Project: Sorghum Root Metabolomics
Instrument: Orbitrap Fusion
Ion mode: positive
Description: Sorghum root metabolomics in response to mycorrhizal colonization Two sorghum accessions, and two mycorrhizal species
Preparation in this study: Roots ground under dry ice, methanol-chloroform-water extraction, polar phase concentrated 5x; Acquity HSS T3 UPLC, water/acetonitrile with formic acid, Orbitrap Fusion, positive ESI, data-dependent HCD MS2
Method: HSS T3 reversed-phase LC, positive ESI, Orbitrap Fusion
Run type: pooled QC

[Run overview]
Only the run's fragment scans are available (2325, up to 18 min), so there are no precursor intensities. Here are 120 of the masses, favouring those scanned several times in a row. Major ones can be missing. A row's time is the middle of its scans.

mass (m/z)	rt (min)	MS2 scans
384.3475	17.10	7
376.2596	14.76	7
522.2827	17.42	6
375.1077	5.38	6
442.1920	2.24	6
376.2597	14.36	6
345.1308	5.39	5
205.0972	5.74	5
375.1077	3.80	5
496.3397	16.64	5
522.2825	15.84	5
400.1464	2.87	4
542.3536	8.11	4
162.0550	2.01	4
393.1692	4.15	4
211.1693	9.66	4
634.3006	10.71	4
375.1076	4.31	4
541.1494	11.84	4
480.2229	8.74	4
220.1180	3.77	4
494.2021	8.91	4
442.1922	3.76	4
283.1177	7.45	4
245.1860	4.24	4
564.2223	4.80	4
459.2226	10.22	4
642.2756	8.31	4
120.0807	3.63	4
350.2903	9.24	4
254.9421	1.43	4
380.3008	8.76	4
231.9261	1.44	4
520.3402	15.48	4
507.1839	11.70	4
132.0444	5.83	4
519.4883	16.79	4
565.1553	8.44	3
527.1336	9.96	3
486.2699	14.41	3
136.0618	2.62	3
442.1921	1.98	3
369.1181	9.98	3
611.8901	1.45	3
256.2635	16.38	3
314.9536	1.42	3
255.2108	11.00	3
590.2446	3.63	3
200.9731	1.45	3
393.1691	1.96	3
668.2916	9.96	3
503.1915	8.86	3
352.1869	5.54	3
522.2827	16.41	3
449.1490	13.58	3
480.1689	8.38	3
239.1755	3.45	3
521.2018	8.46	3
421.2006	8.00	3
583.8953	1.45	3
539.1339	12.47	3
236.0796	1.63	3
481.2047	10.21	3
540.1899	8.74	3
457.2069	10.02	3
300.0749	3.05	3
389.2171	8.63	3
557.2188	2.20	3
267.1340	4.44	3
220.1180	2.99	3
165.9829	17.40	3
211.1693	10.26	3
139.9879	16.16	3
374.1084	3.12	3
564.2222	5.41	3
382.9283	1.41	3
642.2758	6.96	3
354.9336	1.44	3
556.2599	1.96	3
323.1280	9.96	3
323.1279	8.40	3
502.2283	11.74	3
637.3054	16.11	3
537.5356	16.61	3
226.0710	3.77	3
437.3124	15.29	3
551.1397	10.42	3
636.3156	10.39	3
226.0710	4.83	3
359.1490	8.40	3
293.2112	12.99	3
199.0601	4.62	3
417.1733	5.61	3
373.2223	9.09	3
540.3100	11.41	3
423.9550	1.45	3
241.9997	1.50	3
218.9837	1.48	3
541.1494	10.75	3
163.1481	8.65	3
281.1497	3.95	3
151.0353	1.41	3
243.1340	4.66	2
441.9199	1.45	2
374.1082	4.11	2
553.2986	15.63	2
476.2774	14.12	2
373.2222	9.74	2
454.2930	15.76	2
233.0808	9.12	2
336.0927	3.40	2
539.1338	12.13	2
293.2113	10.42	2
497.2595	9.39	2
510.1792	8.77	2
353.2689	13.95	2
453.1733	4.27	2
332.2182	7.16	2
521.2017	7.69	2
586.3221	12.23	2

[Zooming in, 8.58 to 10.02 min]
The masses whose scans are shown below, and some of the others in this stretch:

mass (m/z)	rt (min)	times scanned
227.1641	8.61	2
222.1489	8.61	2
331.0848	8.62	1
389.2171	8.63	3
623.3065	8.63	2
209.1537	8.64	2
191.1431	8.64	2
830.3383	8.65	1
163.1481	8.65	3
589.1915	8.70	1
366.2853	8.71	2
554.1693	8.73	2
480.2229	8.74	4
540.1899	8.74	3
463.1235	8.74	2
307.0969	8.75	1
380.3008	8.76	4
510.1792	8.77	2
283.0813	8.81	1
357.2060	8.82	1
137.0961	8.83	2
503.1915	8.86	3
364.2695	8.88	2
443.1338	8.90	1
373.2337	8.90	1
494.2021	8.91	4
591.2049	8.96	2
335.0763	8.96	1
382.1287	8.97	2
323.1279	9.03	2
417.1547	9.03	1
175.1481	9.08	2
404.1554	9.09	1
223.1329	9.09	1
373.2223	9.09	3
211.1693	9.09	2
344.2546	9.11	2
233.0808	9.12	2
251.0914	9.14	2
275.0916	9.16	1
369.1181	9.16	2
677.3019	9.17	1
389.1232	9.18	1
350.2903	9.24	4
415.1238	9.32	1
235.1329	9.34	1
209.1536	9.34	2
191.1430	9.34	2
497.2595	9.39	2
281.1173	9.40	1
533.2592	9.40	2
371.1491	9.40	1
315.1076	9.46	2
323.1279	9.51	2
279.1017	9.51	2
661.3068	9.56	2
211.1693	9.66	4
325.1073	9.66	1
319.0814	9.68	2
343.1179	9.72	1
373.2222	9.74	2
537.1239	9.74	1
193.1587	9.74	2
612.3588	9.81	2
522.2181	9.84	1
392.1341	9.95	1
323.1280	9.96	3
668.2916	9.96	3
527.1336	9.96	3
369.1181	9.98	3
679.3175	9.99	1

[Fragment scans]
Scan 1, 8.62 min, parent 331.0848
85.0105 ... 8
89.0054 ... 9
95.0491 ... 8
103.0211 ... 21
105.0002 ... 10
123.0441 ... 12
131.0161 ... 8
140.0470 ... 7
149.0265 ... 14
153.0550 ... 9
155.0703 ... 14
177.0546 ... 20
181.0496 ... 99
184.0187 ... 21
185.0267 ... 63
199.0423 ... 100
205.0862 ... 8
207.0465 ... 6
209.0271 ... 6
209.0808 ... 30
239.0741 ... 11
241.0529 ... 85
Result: Likely formula C14H18O7S ([M+H]+, ion C14H19O7S+). Likely class: Organooxygen compounds.
Annotated peaks:
85.0105 C4H5S+
89.0054 C3H5OS+
95.0491 C6H7O+
103.0211 C4H7OS+
105.0002 C3H5O2S+
123.0441 C7H7O2+
131.0161 C5H7O2S+
149.0265 C5H9O3S+ loss of C9H10O4
153.0550 C8H9O3+ loss of C6H10O4S
155.0703 C8H11O3+ loss of C6H8O4S
177.0546 C10H9O3+ loss of C4H10O4S
181.0496 C9H9O4+ loss of C5H10O3S
184.0187 C8H8O3S+•
185.0267 C8H9O3S+ loss of C6H10O4
199.0423 C9H11O3S+ loss of C5H8O4
205.0862 C12H13O3+ loss of C2H6O4S
207.0465 C11H11O2S+ loss of C3H8O5
209.0808 C11H13O4+ loss of C3H6O3S
241.0529 C11H13O4S+ loss of C3H6O3
Possible structures for C14H18O7S [M+H]+ (probability):
COc1cc(C(=O)CCSCC(O)C(=O)O)cc(OC)c1O (in silico), p=15%
other, p=85%

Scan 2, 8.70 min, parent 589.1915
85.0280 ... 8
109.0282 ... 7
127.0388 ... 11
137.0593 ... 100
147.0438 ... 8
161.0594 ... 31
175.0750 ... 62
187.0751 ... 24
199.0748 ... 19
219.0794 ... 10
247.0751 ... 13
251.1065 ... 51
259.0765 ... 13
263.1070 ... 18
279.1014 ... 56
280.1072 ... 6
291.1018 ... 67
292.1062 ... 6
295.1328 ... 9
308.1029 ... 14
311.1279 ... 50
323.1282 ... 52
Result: Ion formula C29H33O13+; adduct and structure open.
Annotated peaks:
85.0280 C4H5O2+
109.0282 C6H5O2+
127.0388 C6H7O3+
137.0593 C8H9O2+
147.0438 C9H7O2+
161.0594 C10H9O2+
175.0750 C11H11O2+
187.0751 C12H11O2+
199.0748 C13H11O2+
219.0794 C16H11O+
247.0751 C17H11O2+
251.1065 C17H15O2+
279.1014 C18H15O3+
295.1328 C19H19O3+
308.1029 C19H16O4+•

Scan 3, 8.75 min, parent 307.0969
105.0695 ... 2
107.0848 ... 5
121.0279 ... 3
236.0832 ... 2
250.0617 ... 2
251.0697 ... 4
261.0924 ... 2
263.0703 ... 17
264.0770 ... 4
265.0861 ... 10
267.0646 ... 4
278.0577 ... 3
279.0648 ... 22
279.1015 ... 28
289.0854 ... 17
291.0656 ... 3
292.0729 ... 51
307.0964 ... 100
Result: Ion formula C19H15O4+; adduct and structure open.
Annotated peaks:
121.0279 C7H5O2+ loss of C12H10O2
251.0697 C16H11O3+ loss of C3H4O
263.0703 C17H11O3+ loss of C2H4O
267.0646 C16H11O4+ loss of C3H4
279.0648 C17H11O4+ loss of C2H4
279.1015 C18H15O3+ loss of CO
289.0854 C19H13O3+ loss of H2O
292.0729 C18H12O4+•
307.0964 C19H15O4+ (precursor)

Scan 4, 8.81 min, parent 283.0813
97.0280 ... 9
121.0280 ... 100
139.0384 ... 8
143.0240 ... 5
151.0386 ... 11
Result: Ion formula C13H15O7+; adduct and structure open.
Annotated peaks:
97.0280 C5H5O2+ loss of C8H10O5
121.0280 C7H5O2+ loss of C6H10O5
139.0384 C7H7O3+ loss of C6H8O4
151.0386 C8H7O3+ loss of C5H8O4

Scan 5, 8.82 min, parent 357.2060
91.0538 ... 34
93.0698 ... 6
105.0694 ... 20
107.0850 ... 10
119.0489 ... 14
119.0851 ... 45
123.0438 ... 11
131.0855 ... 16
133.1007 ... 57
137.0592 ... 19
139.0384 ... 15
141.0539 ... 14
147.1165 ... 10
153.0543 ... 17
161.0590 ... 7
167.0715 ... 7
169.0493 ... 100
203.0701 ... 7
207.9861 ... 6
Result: Ion formula C22H29O4+; adduct and structure open. Likely class: Prenol lipids.
Annotated peaks:
91.0538 C7H7+
93.0698 C7H9+
105.0694 C8H9+
107.0850 C8H11+
119.0489 C8H7O+
119.0851 C9H11+
123.0438 C7H7O2+
131.0855 C10H11+
133.1007 C10H13+
137.0592 C8H9O2+
139.0384 C7H7O3+
141.0539 C7H9O3+
147.1165 C11H15+
153.0543 C8H9O3+
161.0590 C10H9O2+ loss of C12H20O2
169.0493 C8H9O4+ loss of C14H20
203.0701 C12H11O3+ loss of C10H18O

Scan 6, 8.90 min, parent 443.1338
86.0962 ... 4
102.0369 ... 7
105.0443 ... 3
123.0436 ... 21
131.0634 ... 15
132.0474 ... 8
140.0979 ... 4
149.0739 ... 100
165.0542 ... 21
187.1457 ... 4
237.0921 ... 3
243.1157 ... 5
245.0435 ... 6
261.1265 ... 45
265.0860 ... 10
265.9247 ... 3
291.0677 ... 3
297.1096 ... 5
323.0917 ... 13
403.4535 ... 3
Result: Best ion formula, uncertain: C23H23O9+. This ion alone may not settle the call. Much of the strong signal is not assigned to this ion.

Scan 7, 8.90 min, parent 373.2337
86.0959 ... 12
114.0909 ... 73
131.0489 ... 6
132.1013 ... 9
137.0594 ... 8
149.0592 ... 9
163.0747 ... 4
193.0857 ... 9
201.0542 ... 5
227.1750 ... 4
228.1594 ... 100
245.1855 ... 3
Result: Likely formula C18H32N2O6 ([M+H]+, ion C18H33N2O6+).
Annotated peaks:
86.0959 C5H12N+
114.0909 C6H12NO+
131.0489 C9H7O+
132.1013 C6H14NO2+
137.0594 C8H9O2+
149.0592 C9H9O2+
193.0857 C11H13O3+
201.0542 C12H9O3+
227.1750 C12H23N2O2+ loss of C6H10O4
228.1594 C12H22NO3+ loss of C6H11NO3

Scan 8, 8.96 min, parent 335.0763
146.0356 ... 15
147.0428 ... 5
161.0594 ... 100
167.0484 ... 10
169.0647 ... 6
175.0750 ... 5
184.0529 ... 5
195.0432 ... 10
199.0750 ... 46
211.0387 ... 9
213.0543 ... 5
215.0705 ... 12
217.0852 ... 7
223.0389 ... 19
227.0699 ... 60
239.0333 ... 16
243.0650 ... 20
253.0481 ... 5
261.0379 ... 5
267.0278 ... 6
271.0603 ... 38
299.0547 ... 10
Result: Likely formula C16H14O8 ([M+H]+, ion C16H15O8+).
Annotated peaks:
146.0356 C9H6O2+•
147.0428 C9H7O2+ loss of C7H8O6
161.0594 C10H9O2+ loss of C6H6O6
167.0484 C12H7O+ loss of C4H8O7
169.0647 C12H9O+ loss of C4H6O7
175.0750 C11H11O2+ loss of C5H4O6
195.0432 C13H7O2+ loss of C3H8O6
199.0750 C13H11O2+ loss of C3H4O6
211.0387 C13H7O3+ loss of C3H8O5
213.0543 C13H9O3+ loss of C3H6O5
215.0705 C13H11O3+ loss of C3H4O5
217.0852 C13H13O3+ loss of C3H2O5
227.0699 C14H11O3+ loss of C2H4O5
243.0650 C14H11O4+ loss of C2H4O4
253.0481 C15H9O4+
261.0379 C13H9O6+ loss of C3H6O2
299.0547 C16H11O6+ loss of 2 H2O

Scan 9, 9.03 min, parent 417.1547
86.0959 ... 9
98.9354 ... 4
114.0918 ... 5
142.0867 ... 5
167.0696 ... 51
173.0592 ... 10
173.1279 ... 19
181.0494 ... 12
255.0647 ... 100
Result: Best ion formula, uncertain: C22H25O8+. The call may need more than this one scan.
Annotated peaks:
167.0696 C9H11O3+
173.0592 C11H9O2+
181.0494 C9H9O4+
255.0647 C15H11O4+ loss of C7H14O4

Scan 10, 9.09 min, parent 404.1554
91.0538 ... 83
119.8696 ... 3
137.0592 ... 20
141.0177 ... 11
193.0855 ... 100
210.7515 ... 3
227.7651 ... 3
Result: Likely formula C17H22O10 ([M+NH4]+, ion C17H26NO10+). Likely class: Organooxygen compounds.
Annotated peaks:
91.0538 C7H7+
137.0592 C8H9O2+
141.0177 C6H5O4+
193.0855 C11H13O3+
Possible structures for C17H22O10 [M+NH4]+ (probability):
O=C(Cc1ccccc1)OCC(CO)OC1OC(C(=O)O)C(O)C(O)C1O (in silico), p=7%
O=C(Cc1ccccc1)OCC(O)COC1OC(C(=O)O)C(O)C(O)C1O (in silico), p=4%
other, p=89%

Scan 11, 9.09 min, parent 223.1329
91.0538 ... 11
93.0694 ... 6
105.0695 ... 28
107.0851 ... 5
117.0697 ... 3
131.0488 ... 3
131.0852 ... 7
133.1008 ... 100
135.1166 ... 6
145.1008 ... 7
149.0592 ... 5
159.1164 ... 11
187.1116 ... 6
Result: Ion formula C13H19O3+; adduct and structure open.
Annotated peaks:
91.0538 C7H7+ loss of C6H12O3
93.0694 C7H9+ loss of C6H10O3
105.0695 C8H9+ loss of C5H10O3
107.0851 C8H11+ loss of C5H8O3
131.0852 C10H11+ loss of C3H8O3
133.1008 C10H13+ loss of C3H6O3
135.1166 C10H15+ loss of C3H4O3
145.1008 C11H13+ loss of C2H6O3
149.0592 C9H9O2+ loss of C4H10O
159.1164 C12H15+ loss of CH2O2 + H2O
187.1116 C13H15O+ loss of 2 H2O

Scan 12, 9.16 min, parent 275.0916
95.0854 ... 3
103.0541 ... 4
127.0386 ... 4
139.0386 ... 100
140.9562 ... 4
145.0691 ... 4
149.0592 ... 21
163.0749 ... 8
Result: Likely formula C15H14O5 ([M+H]+, ion C15H15O5+). Likely class: Flavonoids.
Annotated peaks:
139.0386 C7H7O3+ loss of C8H8O2
149.0592 C9H9O2+ loss of C6H6O3
163.0749 C10H11O2+ loss of C5H4O3
Possible structures for C15H14O5 [M+H]+ (probability):
Luteoliflavan, Oc1cc(O)c2c(c1)OC(c1ccc(O)c(O)c1)CC2, p=12%
Afzelechin, Oc1ccc(C2Oc3cc(O)cc(O)c3CC2O)cc1, p=12%
other, p=76%

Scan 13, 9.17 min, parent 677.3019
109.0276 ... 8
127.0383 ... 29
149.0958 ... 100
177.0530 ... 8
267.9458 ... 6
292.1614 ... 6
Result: Best ion formula, uncertain: C31H49O16+.
Annotated peaks:
109.0276 C6H5O2+
127.0383 C6H7O3+
149.0958 C10H13O+

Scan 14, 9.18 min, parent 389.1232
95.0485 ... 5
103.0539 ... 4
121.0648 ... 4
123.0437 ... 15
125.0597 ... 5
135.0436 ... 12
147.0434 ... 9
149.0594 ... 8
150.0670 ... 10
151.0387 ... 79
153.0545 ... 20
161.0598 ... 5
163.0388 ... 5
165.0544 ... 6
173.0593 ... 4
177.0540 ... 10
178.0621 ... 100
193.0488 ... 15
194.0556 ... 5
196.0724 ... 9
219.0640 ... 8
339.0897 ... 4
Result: Likely formula C20H20O8 ([M+H]+, ion C20H21O8+).
Annotated peaks:
95.0485 C6H7O+
103.0539 C8H7+
121.0648 C8H9O+
123.0437 C7H7O2+
125.0597 C7H9O2+
135.0436 C8H7O2+
147.0434 C9H7O2+
149.0594 C9H9O2+
151.0387 C8H7O3+
153.0545 C8H9O3+
161.0598 C10H9O2+
163.0388 C9H7O3+
165.0544 C9H9O3+
173.0593 C11H9O2+
177.0540 C10H9O3+
178.0621 C10H10O3+•
193.0488 C10H9O4+ loss of C10H12O4
219.0640 C12H11O4+ loss of C8H10O4
Possible structures for C20H20O8 [M+H]+ (probability):
COc1cc(C2Oc3cc(C=CC=O)cc(OC)c3OC2CO)cc(O)c1O, p=22%
other, p=78%

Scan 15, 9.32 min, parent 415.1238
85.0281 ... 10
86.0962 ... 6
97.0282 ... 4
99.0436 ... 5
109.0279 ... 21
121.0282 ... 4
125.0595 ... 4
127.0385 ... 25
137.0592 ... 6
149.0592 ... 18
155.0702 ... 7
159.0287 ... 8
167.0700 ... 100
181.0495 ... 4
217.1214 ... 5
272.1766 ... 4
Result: Likely formula C18H22O11 ([M+H]+, ion C18H23O11+).
Annotated peaks:
85.0281 C4H5O2+
97.0282 C5H5O2+
99.0436 C5H7O2+
109.0279 C6H5O2+
121.0282 C7H5O2+
125.0595 C7H9O2+
127.0385 C6H7O3+
137.0592 C8H9O2+
149.0592 C9H9O2+
155.0702 C8H11O3+
159.0287 C6H7O5+
167.0700 C9H11O3+
181.0495 C9H9O4+
217.1214 C14H17O2+ loss of C4H6O9

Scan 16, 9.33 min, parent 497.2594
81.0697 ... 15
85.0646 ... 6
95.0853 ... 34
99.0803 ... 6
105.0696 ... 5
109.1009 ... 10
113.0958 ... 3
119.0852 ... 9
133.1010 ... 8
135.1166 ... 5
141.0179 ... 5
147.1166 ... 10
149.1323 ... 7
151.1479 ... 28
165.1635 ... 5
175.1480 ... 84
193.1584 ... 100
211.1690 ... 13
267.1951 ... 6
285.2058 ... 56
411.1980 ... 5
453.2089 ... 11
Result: Likely formula C22H40O12 ([M+H]+, ion C22H41O12+). Likely class: Fatty Acyls.
Annotated peaks:
81.0697 C6H9+
85.0646 C5H9O+
95.0853 C7H11+
99.0803 C6H11O+
105.0696 C8H9+
109.1009 C8H13+
119.0852 C9H11+
133.1010 C10H13+
135.1166 C10H15+
141.0179 C6H5O4+
147.1166 C11H15+
149.1323 C11H17+
151.1479 C11H19+
165.1635 C12H21+
175.1480 C13H19+
193.1584 C13H21O+
211.1690 C13H23O2+
267.1951 C16H27O3+
285.2058 C16H29O4+

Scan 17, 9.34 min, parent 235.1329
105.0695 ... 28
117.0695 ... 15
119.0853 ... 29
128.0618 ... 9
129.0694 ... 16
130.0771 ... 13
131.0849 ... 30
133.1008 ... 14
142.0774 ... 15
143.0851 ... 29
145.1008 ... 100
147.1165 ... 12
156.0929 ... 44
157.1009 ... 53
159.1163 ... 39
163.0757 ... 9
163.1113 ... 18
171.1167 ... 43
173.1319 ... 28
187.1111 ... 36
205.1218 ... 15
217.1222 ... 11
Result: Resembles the [M+H-H2O]+ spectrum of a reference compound (CC1C(=O)CC2C3CCC(C(=O)O)C12CC3(C)CO, m/z 249.1485); the precursor differs by -CH2. That gives C14H19O3+. The scaffold is a hypothesis.
Annotated peaks:
105.0695 C8H9+ loss of C6H10O3
117.0695 C9H9+ loss of C5H10O3
119.0853 C9H11+ loss of C5H8O3
129.0694 C10H9+ loss of C4H10O3
130.0771 C10H10+•
131.0849 C10H11+ loss of C4H8O3
133.1008 C10H13+ loss of C4H6O3
142.0774 C11H10+•
143.0851 C11H11+ loss of C3H8O3
145.1008 C11H13+ loss of C3H6O3
147.1165 C11H15+ loss of C3H4O3
156.0929 C12H12+•
157.1009 C12H13+ loss of C2H6O3
159.1163 C12H15+ loss of C2H4O3
171.1167 C13H15+ loss of CH2O2 + H2O
173.1319 C13H17+ loss of CH2O3
205.1218 C13H17O2+ loss of CH2O
217.1222 C14H17O2+ loss of H2O

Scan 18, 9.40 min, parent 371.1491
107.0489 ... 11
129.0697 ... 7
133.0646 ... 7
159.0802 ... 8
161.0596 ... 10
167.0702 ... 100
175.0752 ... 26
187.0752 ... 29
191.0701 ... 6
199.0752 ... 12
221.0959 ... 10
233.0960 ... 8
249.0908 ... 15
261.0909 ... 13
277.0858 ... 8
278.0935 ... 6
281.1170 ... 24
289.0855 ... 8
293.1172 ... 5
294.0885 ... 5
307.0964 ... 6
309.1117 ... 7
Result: Best ion formula, uncertain: C21H23O6+.
Annotated peaks:
107.0489 C7H7O+
129.0697 C10H9+
133.0646 C9H9O+
159.0802 C11H11O+
161.0596 C10H9O2+
167.0702 C9H11O3+
175.0752 C11H11O2+ loss of C10H12O4
187.0752 C12H11O2+ loss of C9H12O4
191.0701 C11H11O3+ loss of C10H12O3
199.0752 C13H11O2+ loss of C8H12O4
221.0959 C16H13O+ loss of C5H10O5
233.0960 C17H13O+ loss of C4H10O5
249.0908 C17H13O2+ loss of C4H10O4
261.0909 C18H13O2+
277.0858 C18H13O3+
281.1170 C18H17O3+ loss of C3H6O3
289.0855 C19H13O3+
293.1172 C19H17O3+ loss of C2H6O3
307.0964 C19H15O4+
309.1117 C19H17O4+ loss of C2H6O2

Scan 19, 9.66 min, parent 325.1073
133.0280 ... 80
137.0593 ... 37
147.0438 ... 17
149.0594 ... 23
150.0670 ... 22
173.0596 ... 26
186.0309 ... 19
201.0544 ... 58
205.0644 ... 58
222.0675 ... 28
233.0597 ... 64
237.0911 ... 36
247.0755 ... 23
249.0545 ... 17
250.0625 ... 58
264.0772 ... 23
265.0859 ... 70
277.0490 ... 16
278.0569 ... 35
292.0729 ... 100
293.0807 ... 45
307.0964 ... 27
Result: Ion formula C19H17O5+; adduct and structure open.
Annotated peaks:
133.0280 C8H5O2+ loss of C11H12O3
137.0593 C8H9O2+ loss of C11H8O3
147.0438 C9H7O2+ loss of C10H10O3
149.0594 C9H9O2+ loss of C10H8O3
150.0670 C9H10O2+•
173.0596 C11H9O2+ loss of C8H8O3
186.0309 C11H6O3+•
201.0544 C12H9O3+ loss of C7H8O2
205.0644 C15H9O+ loss of C4H8O4
222.0675 C15H10O2+•
233.0597 C16H9O2+ loss of C3H8O3
237.0911 C16H13O2+ loss of C3H4O3
247.0755 C17H11O2+ loss of C2H6O3
249.0545 C16H9O3+ loss of C3H8O2
250.0625 C16H10O3+•
264.0772 C17H12O3+•
265.0859 C17H13O3+ loss of C2H4O2
277.0490 C17H9O4+
278.0569 C17H10O4+•
292.0729 C18H12O4+•
293.0807 C18H13O4+ loss of CH4O
307.0964 C19H15O4+ loss of H2O

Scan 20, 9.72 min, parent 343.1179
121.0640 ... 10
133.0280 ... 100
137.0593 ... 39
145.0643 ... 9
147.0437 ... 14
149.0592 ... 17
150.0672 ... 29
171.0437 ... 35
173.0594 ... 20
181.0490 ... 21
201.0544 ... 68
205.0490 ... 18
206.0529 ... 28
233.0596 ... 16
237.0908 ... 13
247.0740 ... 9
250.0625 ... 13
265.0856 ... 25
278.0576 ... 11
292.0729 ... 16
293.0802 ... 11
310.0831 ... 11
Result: [M+H]+ of C19H18O6; a weak lead is Decarboxylated 8,5'-diferulic acid, COc1cc(C=Cc2cc(C=CC(=O)O)cc(OC)c2O)ccc1O or something close to it.
Annotated peaks:
121.0640 C8H9O+
133.0280 C8H5O2+
137.0593 C8H9O2+
145.0643 C10H9O+ loss of C9H10O5
147.0437 C9H7O2+ loss of C10H12O4
149.0592 C9H9O2+ loss of C10H10O4
150.0672 C9H10O2+•
171.0437 C11H7O2+ loss of C8H12O4
173.0594 C11H9O2+ loss of C8H10O4
181.0490 C9H9O4+ loss of C10H10O2
201.0544 C12H9O3+ loss of C7H10O3
205.0490 C11H9O4+ loss of C8H10O2
233.0596 C16H9O2+
237.0908 C16H13O2+ loss of C3H6O4
247.0740 C17H11O2+
250.0625 C16H10O3+•
265.0856 C17H13O3+ loss of C2H6O3
292.0729 C18H12O4+•
293.0802 C18H13O4+
310.0831 C18H14O5+•

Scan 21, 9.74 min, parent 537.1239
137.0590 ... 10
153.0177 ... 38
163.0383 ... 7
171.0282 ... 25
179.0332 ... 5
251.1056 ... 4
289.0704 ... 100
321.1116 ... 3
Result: Likely formula C24H24O14 ([M+H]+, ion C24H25O14+). Likely class: Flavonoids.
Annotated peaks:
137.0590 C8H9O2+
153.0177 C7H5O4+
163.0383 C9H7O3+
171.0282 C7H7O5+
179.0332 C9H7O4+
289.0704 C15H13O6+
Possible structures for C24H24O14 [M+H]+ (probability):
O=C(O)CC(=O)OCC1OC(Oc2cc(O)c3c(c2)OC(c2ccc(O)c(O)c2)CC3=O)C(O)C(O)C1O, p=45%
O=C(O)CC(=O)OCC1OC(Oc2ccc3c(c2O)OC(c2ccc(O)c(O)c2)CC3=O)C(O)C(O)C1O (in silico), p=5%
O=C(O)CC(=O)OCC1OC(Oc2ccc(C3CC(=O)c4c(O)cc(O)cc4O3)cc2O)C(O)C(O)C1O (in silico), p=3%
other, p=47%

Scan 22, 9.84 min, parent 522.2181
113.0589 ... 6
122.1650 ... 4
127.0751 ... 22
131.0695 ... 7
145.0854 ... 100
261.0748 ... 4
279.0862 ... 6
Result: Best ion formula, uncertain: C22H36NO13+.
Annotated peaks:
113.0589 C6H9O2+
127.0751 C7H11O2+
131.0695 C6H11O3+
145.0854 C7H13O3+
261.0748 C14H13O5+
279.0862 C14H15O6+

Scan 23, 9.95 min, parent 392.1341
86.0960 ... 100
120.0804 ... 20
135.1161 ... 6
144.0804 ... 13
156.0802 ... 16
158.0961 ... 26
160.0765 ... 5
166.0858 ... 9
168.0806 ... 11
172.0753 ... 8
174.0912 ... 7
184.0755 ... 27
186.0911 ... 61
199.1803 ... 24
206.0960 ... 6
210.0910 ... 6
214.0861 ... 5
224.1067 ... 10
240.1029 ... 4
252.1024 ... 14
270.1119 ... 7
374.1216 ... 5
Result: Best ion formula, uncertain: C19H22NO8+.
Annotated peaks:
86.0960 C5H12N+
120.0804 C8H10N+
135.1161 C10H15+
144.0804 C10H10N+
156.0802 C11H10N+
158.0961 C11H12N+
166.0858 C9H12NO2+
168.0806 C12H10N+
172.0753 C11H10NO+
174.0912 C11H12NO+
184.0755 C12H10NO+
186.0911 C12H12NO+
206.0960 C15H12N+ loss of C4H10O8
210.0910 C14H12NO+ loss of C5H10O7
214.0861 C13H12NO2+ loss of C6H10O6
224.1067 C15H14NO+ loss of C4H8O7
270.1119 C16H16NO3+ loss of C3H6O5
374.1216 C19H20NO7+ loss of H2O

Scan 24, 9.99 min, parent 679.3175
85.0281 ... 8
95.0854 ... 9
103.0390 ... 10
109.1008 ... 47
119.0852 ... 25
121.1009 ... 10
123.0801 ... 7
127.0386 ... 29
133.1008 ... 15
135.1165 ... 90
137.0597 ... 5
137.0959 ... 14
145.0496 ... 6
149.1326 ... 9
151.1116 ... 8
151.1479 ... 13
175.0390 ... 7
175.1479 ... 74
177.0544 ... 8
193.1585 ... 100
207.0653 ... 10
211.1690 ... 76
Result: Ion formula C31H51O16+; adduct and structure open.
Annotated peaks:
85.0281 C4H5O2+
95.0854 C7H11+
103.0390 C4H7O3+
109.1008 C8H13+
119.0852 C9H11+
121.1009 C9H13+
123.0801 C8H11O+
127.0386 C6H7O3+
133.1008 C10H13+
135.1165 C10H15+
137.0597 C8H9O2+
137.0959 C9H13O+
145.0496 C6H9O4+
149.1326 C11H17+
151.1116 C10H15O+
151.1479 C11H19+
175.0390 C10H7O3+
175.1479 C13H19+
177.0544 C10H9O3+
193.1585 C13H21O+
207.0653 C11H11O4+
211.1690 C13H23O2+

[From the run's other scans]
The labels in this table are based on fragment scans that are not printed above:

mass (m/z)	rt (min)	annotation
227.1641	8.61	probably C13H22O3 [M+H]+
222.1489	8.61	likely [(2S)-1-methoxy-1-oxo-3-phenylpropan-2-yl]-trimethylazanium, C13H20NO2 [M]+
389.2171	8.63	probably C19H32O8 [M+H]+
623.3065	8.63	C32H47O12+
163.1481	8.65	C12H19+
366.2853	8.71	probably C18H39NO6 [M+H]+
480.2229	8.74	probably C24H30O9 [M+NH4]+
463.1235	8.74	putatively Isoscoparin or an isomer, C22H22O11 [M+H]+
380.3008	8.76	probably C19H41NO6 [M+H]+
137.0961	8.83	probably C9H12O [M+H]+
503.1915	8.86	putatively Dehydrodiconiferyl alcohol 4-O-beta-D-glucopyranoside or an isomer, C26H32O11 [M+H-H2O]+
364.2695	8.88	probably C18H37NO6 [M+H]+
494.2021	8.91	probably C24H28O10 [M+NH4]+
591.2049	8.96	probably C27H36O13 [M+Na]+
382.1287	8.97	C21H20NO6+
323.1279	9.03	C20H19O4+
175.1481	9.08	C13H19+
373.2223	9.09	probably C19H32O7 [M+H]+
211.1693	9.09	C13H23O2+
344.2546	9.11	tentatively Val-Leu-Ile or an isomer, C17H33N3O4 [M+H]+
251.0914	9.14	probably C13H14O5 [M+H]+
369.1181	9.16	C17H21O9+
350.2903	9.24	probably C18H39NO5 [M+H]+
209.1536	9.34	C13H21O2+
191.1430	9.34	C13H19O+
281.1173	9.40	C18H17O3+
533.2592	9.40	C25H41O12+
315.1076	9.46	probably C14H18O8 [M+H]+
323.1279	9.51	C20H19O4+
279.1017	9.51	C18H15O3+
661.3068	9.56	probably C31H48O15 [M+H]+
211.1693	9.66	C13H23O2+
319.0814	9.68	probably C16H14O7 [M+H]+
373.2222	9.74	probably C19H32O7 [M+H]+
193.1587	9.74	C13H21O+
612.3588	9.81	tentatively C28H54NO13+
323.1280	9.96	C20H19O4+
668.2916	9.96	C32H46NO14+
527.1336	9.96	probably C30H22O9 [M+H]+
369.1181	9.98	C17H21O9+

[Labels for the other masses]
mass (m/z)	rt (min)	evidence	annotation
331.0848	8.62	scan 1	probably C14H18O7S [M+H]+
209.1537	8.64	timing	probably [M+H-H2O]+ of the molecule that gives 227.1641 (C13H22O3)
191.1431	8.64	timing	probably [M+H-2H2O]+ of the molecule that gives 227.1641 (C13H22O3)
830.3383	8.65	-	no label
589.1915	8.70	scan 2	C29H33O13+
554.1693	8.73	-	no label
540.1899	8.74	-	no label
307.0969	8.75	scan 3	C19H15O4+
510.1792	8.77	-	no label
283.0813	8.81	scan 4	C13H15O7+
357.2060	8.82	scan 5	C22H29O4+
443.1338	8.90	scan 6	tentatively C23H23O9+ (the spectrum may be mixed)
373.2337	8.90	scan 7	probably C18H32N2O6 [M+H]+
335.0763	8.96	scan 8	probably C16H14O8 [M+H]+
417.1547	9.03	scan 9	tentatively C22H25O8+
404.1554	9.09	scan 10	probably C17H22O10 [M+NH4]+
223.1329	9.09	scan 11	C13H19O3+
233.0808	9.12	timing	probably [M+H-H2O]+ of the molecule that gives 251.0914 (C13H14O5)
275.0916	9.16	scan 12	probably C15H14O5 [M+H]+
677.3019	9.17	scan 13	tentatively C31H49O16+
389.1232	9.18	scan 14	probably C20H20O8 [M+H]+
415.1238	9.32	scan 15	probably C18H22O11 [M+H]+
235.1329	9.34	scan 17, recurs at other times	C14H19O3+ (perhaps background, or a peak's tail)
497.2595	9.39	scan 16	probably C22H40O12 [M+H]+
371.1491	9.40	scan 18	tentatively C21H23O6+
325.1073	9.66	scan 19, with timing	probably [M+H-H2O]+ of the molecule that gives 343.1179 (tentatively Decarboxylated 8,5'-diferulic acid or an isomer)
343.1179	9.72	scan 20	tentatively Decarboxylated 8,5'-diferulic acid or an isomer, C19H18O6 [M+H]+
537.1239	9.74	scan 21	probably C24H24O14 [M+H]+
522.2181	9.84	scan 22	tentatively C22H36NO13+
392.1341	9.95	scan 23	tentatively C19H22NO8+
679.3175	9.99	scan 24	C31H51O16+

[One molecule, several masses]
- At 8.61 min, 3 masses probably come from one molecule, C13H22O3: 227.1641 [M+H]+, 209.1537 [M+H-H2O]+ and 191.1431 [M+H-2H2O]+.
- At 9.14 min, 2 masses probably come from one molecule, C13H14O5: 251.0914 [M+H]+ and 233.0808 [M+H-H2O]+.
- At 9.72 min, 2 masses probably come from one molecule, tentatively Decarboxylated 8,5'-diferulic acid or an isomer (C19H18O6): 343.1179 [M+H]+ and 325.1073 [M+H-H2O]+.